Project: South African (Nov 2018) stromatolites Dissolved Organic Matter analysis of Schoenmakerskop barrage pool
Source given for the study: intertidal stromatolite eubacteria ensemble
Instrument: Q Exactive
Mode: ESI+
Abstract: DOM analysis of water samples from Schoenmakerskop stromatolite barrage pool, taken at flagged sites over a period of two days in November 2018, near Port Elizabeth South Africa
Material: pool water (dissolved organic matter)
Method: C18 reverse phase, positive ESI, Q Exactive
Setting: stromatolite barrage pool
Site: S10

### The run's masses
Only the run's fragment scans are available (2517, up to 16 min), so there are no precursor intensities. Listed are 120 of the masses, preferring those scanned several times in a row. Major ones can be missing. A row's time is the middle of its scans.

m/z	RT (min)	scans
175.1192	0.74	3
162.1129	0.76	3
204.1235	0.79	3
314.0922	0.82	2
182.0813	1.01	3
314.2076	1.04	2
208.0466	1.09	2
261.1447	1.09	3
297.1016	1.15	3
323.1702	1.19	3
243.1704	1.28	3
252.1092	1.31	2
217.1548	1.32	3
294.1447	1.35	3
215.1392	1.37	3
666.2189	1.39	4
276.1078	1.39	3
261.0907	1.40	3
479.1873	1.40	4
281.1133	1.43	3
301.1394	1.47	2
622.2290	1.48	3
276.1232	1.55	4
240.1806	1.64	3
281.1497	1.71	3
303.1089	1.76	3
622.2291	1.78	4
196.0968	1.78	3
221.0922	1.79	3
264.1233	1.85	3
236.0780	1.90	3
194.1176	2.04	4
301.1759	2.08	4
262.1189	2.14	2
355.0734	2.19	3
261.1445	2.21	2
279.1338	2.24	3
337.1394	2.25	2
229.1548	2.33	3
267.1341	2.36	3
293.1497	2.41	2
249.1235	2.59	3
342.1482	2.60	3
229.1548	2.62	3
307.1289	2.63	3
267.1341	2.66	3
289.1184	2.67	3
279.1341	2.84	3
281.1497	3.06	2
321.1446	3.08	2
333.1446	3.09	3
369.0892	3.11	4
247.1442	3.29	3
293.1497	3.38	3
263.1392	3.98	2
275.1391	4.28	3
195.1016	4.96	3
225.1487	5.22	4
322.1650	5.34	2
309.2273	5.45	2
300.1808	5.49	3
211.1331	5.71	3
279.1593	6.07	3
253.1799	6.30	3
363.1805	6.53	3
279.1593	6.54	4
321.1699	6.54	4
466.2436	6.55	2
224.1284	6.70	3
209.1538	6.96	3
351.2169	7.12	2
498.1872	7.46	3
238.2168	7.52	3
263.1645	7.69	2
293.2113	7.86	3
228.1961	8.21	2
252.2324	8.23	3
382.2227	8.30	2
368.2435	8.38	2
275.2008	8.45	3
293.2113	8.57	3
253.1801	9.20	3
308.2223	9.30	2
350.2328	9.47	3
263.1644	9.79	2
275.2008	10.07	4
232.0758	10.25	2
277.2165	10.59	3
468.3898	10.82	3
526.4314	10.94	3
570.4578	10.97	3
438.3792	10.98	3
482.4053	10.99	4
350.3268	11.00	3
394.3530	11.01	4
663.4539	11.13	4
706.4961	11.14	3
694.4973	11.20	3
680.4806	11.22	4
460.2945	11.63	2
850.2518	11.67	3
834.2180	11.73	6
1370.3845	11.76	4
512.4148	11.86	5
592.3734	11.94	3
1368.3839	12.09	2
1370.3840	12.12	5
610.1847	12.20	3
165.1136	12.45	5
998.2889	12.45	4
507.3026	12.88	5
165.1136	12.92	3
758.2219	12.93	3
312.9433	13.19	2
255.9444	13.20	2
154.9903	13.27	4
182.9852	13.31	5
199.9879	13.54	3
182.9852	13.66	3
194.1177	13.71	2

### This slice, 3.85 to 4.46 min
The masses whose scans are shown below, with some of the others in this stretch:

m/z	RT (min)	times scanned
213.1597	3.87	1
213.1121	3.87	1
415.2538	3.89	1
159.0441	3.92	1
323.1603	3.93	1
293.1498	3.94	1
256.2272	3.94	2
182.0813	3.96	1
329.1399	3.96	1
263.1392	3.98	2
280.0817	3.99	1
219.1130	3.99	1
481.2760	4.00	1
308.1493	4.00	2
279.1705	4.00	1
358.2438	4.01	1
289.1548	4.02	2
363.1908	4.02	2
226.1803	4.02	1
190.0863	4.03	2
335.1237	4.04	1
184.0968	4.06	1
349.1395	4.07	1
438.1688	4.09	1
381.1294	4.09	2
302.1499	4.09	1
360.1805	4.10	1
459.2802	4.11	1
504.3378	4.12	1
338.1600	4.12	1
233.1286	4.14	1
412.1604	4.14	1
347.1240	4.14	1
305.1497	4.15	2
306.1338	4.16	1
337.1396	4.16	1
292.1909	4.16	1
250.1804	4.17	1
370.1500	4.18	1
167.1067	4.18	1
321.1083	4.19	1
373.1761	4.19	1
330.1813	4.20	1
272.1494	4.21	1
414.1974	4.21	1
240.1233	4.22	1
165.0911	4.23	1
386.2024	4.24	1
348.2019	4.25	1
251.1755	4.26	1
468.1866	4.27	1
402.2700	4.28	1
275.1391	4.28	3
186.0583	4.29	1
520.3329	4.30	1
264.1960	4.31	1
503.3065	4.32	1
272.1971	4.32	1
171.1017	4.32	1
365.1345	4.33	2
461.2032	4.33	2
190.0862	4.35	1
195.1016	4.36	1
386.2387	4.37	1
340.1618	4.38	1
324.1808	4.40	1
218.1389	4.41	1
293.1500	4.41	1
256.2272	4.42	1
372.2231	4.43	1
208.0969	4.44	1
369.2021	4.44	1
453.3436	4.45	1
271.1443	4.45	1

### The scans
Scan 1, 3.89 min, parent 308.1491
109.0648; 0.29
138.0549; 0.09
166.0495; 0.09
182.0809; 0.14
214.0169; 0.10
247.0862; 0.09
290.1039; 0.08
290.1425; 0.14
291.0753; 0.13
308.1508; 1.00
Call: The ion is C16H22NO5+. Estimated probability 0.95.

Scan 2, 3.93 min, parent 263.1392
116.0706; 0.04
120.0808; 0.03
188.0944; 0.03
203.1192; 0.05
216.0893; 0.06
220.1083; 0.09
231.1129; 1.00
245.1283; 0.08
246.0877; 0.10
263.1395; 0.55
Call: Assigned product ions: 245.1283 C14H17N2O2+, 231.1129 C13H15N2O2+, 116.0706 C5H10NO2+. The ion is C14H19N2O3+. Estimated probability 0.99.

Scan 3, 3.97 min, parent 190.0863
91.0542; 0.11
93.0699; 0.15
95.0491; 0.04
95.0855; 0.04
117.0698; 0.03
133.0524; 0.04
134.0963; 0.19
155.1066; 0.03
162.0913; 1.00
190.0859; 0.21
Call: Peaks explained: 162.0913 C10H12NO+, 134.0963 C9H12N+, 95.0491 C6H7O+, 93.0699 C7H9+, 91.0542 C7H7+. The ion is C11H12NO2+. Estimated probability 1.00.

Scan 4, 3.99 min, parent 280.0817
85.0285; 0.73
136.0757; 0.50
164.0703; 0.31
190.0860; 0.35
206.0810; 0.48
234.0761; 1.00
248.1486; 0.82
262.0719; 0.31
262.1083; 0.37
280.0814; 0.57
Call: The ion is C13H14NO6+. Estimated probability 1.00.

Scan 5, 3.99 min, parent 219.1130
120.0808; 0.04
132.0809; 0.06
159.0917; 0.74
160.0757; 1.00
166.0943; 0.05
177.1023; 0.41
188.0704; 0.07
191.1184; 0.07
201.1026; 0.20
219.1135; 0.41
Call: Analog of C5:0 Serotonin (CCCCC(=O)NCCc1c[nH]c2ccc(O)cc12); mass difference -42.0470, -C3H6. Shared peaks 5, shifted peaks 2. Likely C12H14N2O2, observed as [M+H]+. The scaffold is a hypothesis.

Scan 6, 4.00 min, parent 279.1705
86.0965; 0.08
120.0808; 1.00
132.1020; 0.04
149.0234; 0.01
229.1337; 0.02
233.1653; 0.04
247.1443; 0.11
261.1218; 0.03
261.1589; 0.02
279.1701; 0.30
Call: [M+H]+ of C15H22N2O3; a weak lead is H-Phe-Leu-OH, CC(C)CC(NC(=O)C(N)Cc1ccccc1)C(=O)O or something close to it. Estimated probability 0.54.

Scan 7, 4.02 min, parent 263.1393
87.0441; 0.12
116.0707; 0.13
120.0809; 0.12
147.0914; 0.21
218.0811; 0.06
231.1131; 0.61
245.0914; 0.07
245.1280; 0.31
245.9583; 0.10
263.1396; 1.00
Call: The ion is C14H19N2O3+. Estimated probability 0.99.

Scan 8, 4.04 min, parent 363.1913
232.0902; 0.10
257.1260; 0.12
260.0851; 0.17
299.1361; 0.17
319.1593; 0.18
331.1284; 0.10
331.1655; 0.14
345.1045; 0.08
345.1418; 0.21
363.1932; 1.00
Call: Precursor loses CH4O to 331.1655.

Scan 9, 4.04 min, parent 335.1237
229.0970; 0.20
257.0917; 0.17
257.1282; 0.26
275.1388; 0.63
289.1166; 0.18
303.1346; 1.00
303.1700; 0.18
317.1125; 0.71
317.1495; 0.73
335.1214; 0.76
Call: Precursor loses H2O to 317.1125.

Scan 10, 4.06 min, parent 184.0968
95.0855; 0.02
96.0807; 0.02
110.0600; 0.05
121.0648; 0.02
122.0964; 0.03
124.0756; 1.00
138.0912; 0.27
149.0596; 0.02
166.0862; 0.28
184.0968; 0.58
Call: Fragment formulas: 166.0862 C9H12NO2+, 138.0912 C8H12NO+, 124.0756 C7H10NO+, 110.0600 C6H8NO+. Ion C9H14NO3+, likely [M+H]+ of C9H13NO3; structure open. Estimated probability 0.91.
Candidates for C9H13NO3 [M+H]+, with the chance of each:
- CC1(C)OC(=O)C2C(=O)NCCC21: 0.07
- O=C(O)CC12CCCN1C(=O)CC2 (in silico): 0.04
- other: 0.89

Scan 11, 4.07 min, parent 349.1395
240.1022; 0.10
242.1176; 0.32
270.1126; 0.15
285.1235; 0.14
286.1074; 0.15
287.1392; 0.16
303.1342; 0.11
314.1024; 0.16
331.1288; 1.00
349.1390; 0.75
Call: Fragment formulas: 331.1288 C17H19N2O5+, 314.1024 C17H16NO5+, 287.1392 C16H19N2O3+, 286.1074 C16H16NO4+, 270.1126 C16H16NO3+, 242.1176 C15H16NO2+. The ion is C17H21N2O6+. Estimated probability 0.99.

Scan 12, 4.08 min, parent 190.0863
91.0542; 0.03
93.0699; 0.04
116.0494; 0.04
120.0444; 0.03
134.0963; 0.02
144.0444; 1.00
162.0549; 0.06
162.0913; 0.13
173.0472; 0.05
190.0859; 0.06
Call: Best ion formula, uncertain: C11H12NO2+. This scan alone may not settle the call. Estimated probability 0.87.

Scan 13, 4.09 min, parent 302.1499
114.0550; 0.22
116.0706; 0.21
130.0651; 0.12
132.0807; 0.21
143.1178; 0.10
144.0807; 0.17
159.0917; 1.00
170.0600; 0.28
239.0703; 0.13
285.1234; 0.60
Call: Formula C16H19N3O3, ion [M+H]+. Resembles trp-pro (NC(Cc1c[nH]c2ccccc12)C(=O)N1CCCC1C(=O)O) but not peak for peak; possibly an isomer.

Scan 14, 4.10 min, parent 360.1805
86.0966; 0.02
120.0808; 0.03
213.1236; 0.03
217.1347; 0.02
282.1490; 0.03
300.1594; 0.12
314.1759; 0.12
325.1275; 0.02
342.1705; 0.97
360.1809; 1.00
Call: The ion is C20H26NO5+. Estimated probability 1.00.

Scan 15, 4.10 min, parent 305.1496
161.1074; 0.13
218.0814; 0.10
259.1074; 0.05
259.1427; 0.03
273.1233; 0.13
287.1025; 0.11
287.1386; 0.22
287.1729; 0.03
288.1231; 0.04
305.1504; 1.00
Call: Assigned ions: 288.1231 C16H18NO4+, 287.1386 C16H19N2O3+, 273.1233 C15H17N2O3+, 259.1074 C14H15N2O3+, 218.0814 C12H12NO3+, 161.1074 C10H13N2+. The ion is C16H21N2O4+. Estimated probability 0.98.

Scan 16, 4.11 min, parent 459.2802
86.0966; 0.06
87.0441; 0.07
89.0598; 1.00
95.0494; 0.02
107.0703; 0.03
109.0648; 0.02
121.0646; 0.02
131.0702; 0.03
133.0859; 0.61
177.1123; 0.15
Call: Fragments: 177.1123 C8H17O4+, 133.0859 C6H13O3+, 89.0598 C4H9O2+. Likely decaethylene glycol, OCCOCCOCCOCCOCCOCCOCCOCCOCCOCCO (C20H42O11, [M+H]+). Estimated probability 0.89.
Candidates for C20H42O11 [M+H]+, with the chance of each:
- decaethylene glycol, OCCOCCOCCOCCOCCOCCOCCOCCOCCOCCO: 0.89
- other: 0.11

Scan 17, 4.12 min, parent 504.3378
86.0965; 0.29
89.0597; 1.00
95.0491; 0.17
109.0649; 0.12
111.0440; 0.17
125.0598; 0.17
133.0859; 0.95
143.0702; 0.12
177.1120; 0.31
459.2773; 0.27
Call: The ion is C22H50NO11+. This scan alone may not settle the call. Estimated probability 0.95.

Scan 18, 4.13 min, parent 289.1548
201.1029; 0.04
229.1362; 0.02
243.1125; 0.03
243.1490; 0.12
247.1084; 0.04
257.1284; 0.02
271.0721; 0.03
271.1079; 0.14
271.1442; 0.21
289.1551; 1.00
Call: Best ion formula, uncertain: C16H21N2O3+. Estimated probability 0.82.

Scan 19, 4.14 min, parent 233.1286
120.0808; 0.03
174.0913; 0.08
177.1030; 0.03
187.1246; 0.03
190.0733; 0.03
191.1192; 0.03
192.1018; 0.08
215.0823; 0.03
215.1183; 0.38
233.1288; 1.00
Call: Fragments: 215.1183 C13H15N2O+, 174.0913 C11H12NO+. Ion C13H17N2O2+, likely [M+H]+ of C13H16N2O2; structure open. Estimated probability 0.70.

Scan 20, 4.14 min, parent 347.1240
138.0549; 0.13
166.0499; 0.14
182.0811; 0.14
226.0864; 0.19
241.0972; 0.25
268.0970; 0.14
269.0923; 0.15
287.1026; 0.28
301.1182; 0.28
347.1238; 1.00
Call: Assigned ions: 301.1182 C16H17N2O4+, 287.1026 C15H15N2O4+, 241.0972 C14H13N2O2+, 226.0864 C14H12NO2+. Ion C17H19N2O6+, likely [M+H]+ of C17H18N2O6; structure open. Estimated probability 0.81.

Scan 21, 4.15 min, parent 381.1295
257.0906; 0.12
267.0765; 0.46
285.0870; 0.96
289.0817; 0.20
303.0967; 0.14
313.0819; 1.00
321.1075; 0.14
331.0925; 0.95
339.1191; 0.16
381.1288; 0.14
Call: Peaks explained: 331.0925 C16H15N2O6+, 313.0819 C16H13N2O5+, 285.0870 C15H13N2O4+, 267.0765 C15H11N2O3+. Ion C17H21N2O8+, likely [M+H]+ of C17H20N2O8; structure open. Estimated probability 0.88.

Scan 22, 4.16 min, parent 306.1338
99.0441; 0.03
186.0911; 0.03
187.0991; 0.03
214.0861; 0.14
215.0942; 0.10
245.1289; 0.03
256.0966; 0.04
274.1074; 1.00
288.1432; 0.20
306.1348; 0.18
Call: Best ion formula, uncertain: C16H20NO5+. Estimated probability 0.79.

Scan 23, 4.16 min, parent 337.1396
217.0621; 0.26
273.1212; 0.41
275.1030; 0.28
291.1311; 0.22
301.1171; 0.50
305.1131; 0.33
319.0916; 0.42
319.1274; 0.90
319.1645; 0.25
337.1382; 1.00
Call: Ion C16H21N2O6+, likely [M+H]+ of C16H20N2O6; structure open.

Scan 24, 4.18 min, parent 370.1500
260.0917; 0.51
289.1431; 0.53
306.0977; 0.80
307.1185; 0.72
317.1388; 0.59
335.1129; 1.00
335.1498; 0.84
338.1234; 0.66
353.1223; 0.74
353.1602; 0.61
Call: Best ion formula, uncertain: C17H24NO8+. Estimated probability 0.85.

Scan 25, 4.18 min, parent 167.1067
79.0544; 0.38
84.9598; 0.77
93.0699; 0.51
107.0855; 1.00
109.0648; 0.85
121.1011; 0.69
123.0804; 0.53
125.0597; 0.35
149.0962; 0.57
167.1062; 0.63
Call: The ion is C10H15O2+. Estimated probability 1.00.

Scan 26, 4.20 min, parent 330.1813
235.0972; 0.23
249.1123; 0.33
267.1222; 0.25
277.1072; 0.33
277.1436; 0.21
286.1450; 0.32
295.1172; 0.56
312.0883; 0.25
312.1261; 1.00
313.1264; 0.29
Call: Not annotated.

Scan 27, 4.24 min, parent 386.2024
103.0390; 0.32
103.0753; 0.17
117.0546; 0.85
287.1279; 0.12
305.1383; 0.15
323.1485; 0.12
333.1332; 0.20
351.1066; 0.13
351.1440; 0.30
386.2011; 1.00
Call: [M+NH4]+ of C15H28O10; a weak lead is COC(=O)COCCOCCOCCOCCOCCOCC(=O)O or something close to it. Estimated probability 0.51.
Candidates for C15H28O10 [M+NH4]+, with the chance of each:
- COC(=O)COCCOCCOCCOCCOCCOCC(=O)O: 0.25
- other: 0.75

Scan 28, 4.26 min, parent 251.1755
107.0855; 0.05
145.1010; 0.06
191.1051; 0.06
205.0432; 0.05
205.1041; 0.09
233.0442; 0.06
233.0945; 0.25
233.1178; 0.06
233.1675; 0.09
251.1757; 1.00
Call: Ion C14H23N2O2+, likely [M+H]+ of C14H22N2O2; structure open. This scan alone may not settle the call. Estimated probability 0.90.

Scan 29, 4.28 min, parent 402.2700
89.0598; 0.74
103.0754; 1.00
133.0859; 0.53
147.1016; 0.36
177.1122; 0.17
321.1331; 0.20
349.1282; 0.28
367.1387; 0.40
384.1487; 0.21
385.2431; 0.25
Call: [M+NH4]+ of C17H36O9; a weak lead is COCCOCCOCCOCCOCCOCCOCCOCCO or something close to it. Estimated probability 0.51.
Candidates for C17H36O9 [M+NH4]+, with the chance of each:
- COCCOCCOCCOCCOCCOCCOCCOCCO: 0.35
- other: 0.65

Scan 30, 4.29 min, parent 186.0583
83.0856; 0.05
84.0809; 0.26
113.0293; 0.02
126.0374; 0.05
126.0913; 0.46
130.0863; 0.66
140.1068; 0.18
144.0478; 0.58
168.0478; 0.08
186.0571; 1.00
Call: Ion C8H12NO2S+, likely [M+H]+ of C8H11NO2S; structure open. Estimated probability 0.80.
Candidates for C8H11NO2S [M+H]+, with the chance of each:
- CC(=O)OCCc1scnc1C: 0.19
- 1-[5-(2-hydroxyethyl)-4-methyl-1,3-thiazol-2-yl]ethanone, CC(=O)c1nc(C)c(CCO)s1: 0.03
- other: 0.78

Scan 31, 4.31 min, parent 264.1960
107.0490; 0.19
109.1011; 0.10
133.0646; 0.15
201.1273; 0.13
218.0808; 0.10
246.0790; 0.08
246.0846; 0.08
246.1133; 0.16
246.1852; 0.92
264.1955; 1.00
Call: The ion is C16H26NO2+. This scan alone may not settle the call. Estimated probability 0.92.

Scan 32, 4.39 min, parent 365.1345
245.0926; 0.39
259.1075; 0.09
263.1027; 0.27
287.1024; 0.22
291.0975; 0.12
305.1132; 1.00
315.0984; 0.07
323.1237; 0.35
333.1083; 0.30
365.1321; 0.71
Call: Ion C17H21N2O7+, likely [M+H]+ of C17H20N2O7; structure open. Estimated probability 0.77.

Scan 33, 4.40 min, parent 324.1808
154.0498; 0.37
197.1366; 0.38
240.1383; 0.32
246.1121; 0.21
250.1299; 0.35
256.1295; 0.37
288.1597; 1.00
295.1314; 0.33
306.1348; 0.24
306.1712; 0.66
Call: Ion C17H26NO5+, likely [M+H]+ of C17H25NO5; structure open. Estimated probability 0.77.

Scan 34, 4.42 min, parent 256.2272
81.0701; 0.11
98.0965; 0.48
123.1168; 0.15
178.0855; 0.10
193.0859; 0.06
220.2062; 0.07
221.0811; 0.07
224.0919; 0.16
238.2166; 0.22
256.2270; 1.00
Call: Ion C15H30NO2+, likely [M+H]+ of C15H29NO2; structure open. Estimated probability 0.85.

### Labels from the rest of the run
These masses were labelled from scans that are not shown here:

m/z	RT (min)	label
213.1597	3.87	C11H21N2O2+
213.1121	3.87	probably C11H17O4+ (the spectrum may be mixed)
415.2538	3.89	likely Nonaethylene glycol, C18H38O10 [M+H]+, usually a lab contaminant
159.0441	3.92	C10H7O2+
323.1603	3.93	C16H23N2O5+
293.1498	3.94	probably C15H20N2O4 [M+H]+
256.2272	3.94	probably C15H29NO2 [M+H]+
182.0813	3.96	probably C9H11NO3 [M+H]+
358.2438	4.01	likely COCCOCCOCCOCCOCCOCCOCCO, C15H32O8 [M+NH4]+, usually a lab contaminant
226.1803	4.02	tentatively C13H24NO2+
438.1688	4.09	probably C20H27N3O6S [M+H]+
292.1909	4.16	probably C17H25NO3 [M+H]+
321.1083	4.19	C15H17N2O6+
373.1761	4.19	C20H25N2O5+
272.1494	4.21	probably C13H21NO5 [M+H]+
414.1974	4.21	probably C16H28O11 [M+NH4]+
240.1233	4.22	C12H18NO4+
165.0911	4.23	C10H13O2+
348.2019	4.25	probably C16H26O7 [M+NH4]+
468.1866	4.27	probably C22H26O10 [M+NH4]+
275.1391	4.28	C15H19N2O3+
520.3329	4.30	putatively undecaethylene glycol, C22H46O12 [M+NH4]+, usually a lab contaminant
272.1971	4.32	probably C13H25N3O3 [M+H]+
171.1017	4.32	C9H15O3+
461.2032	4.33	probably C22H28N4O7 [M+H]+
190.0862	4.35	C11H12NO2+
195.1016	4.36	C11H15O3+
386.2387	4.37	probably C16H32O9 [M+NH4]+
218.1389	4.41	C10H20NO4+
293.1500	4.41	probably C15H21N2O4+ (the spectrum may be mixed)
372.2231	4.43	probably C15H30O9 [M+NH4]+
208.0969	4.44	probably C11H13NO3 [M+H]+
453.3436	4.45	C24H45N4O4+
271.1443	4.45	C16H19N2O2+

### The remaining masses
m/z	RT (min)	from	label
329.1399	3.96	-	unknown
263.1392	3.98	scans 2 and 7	C14H19N2O3+
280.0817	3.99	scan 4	C13H14NO6+
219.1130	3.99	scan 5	probably C12H14N2O2 [M+H]+
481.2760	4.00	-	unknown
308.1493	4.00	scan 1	C16H22NO5+
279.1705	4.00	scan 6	tentatively H-Phe-Leu-OH or an isomer, C15H22N2O3 [M+H]+
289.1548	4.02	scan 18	tentatively C16H21N2O3+
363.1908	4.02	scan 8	unknown
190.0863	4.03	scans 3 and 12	C11H12NO2+
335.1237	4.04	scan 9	unknown
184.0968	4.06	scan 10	probably C9H13NO3 [M+H]+
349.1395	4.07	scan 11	C17H21N2O6+
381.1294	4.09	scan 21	probably C17H20N2O8 [M+H]+
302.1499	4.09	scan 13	tentatively trp-pro or an isomer, C16H19N3O3 [M+H]+
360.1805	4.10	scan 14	C20H26NO5+
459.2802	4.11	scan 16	likely decaethylene glycol, C20H42O11 [M+H]+, usually a lab contaminant
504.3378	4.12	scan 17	probably C22H50NO11+, in a PEG-type series, so probably a contaminant
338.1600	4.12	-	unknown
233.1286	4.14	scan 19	probably C13H16N2O2 [M+H]+
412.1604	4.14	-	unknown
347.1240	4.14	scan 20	probably C17H18N2O6 [M+H]+
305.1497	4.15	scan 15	C16H21N2O4+
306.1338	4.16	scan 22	tentatively C16H20NO5+
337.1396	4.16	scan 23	probably C16H20N2O6 [M+H]+
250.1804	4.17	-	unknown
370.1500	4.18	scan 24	tentatively C17H24NO8+
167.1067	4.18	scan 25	C10H15O2+
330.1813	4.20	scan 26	unknown
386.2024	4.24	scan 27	tentatively COC(=O)COCCOCCOCCOCCOCCOCC(=O)O or an isomer, C15H28O10 [M+NH4]+, usually a lab contaminant
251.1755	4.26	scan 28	probably C14H22N2O2 [M+H]+
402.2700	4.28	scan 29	tentatively COCCOCCOCCOCCOCCOCCOCCOCCO or an isomer, C17H36O9 [M+NH4]+, usually a lab contaminant
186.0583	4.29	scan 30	probably C8H11NO2S [M+H]+
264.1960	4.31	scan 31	probably C16H26NO2+
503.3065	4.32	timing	probably [M+H]+ of the molecule that gives 520.3329 (putatively undecaethylene glycol), usually a lab contaminant
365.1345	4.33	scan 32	probably C17H20N2O7 [M+H]+
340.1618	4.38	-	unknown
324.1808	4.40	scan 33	probably C17H25NO5 [M+H]+
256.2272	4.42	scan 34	probably C15H29NO2 [M+H]+
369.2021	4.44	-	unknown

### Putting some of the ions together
- At 4.30 min, 2 masses probably come from one molecule, putatively undecaethylene glycol (C22H46O12), usually a lab contaminant: 520.3329 [M+NH4]+ and 503.3065 [M+H]+.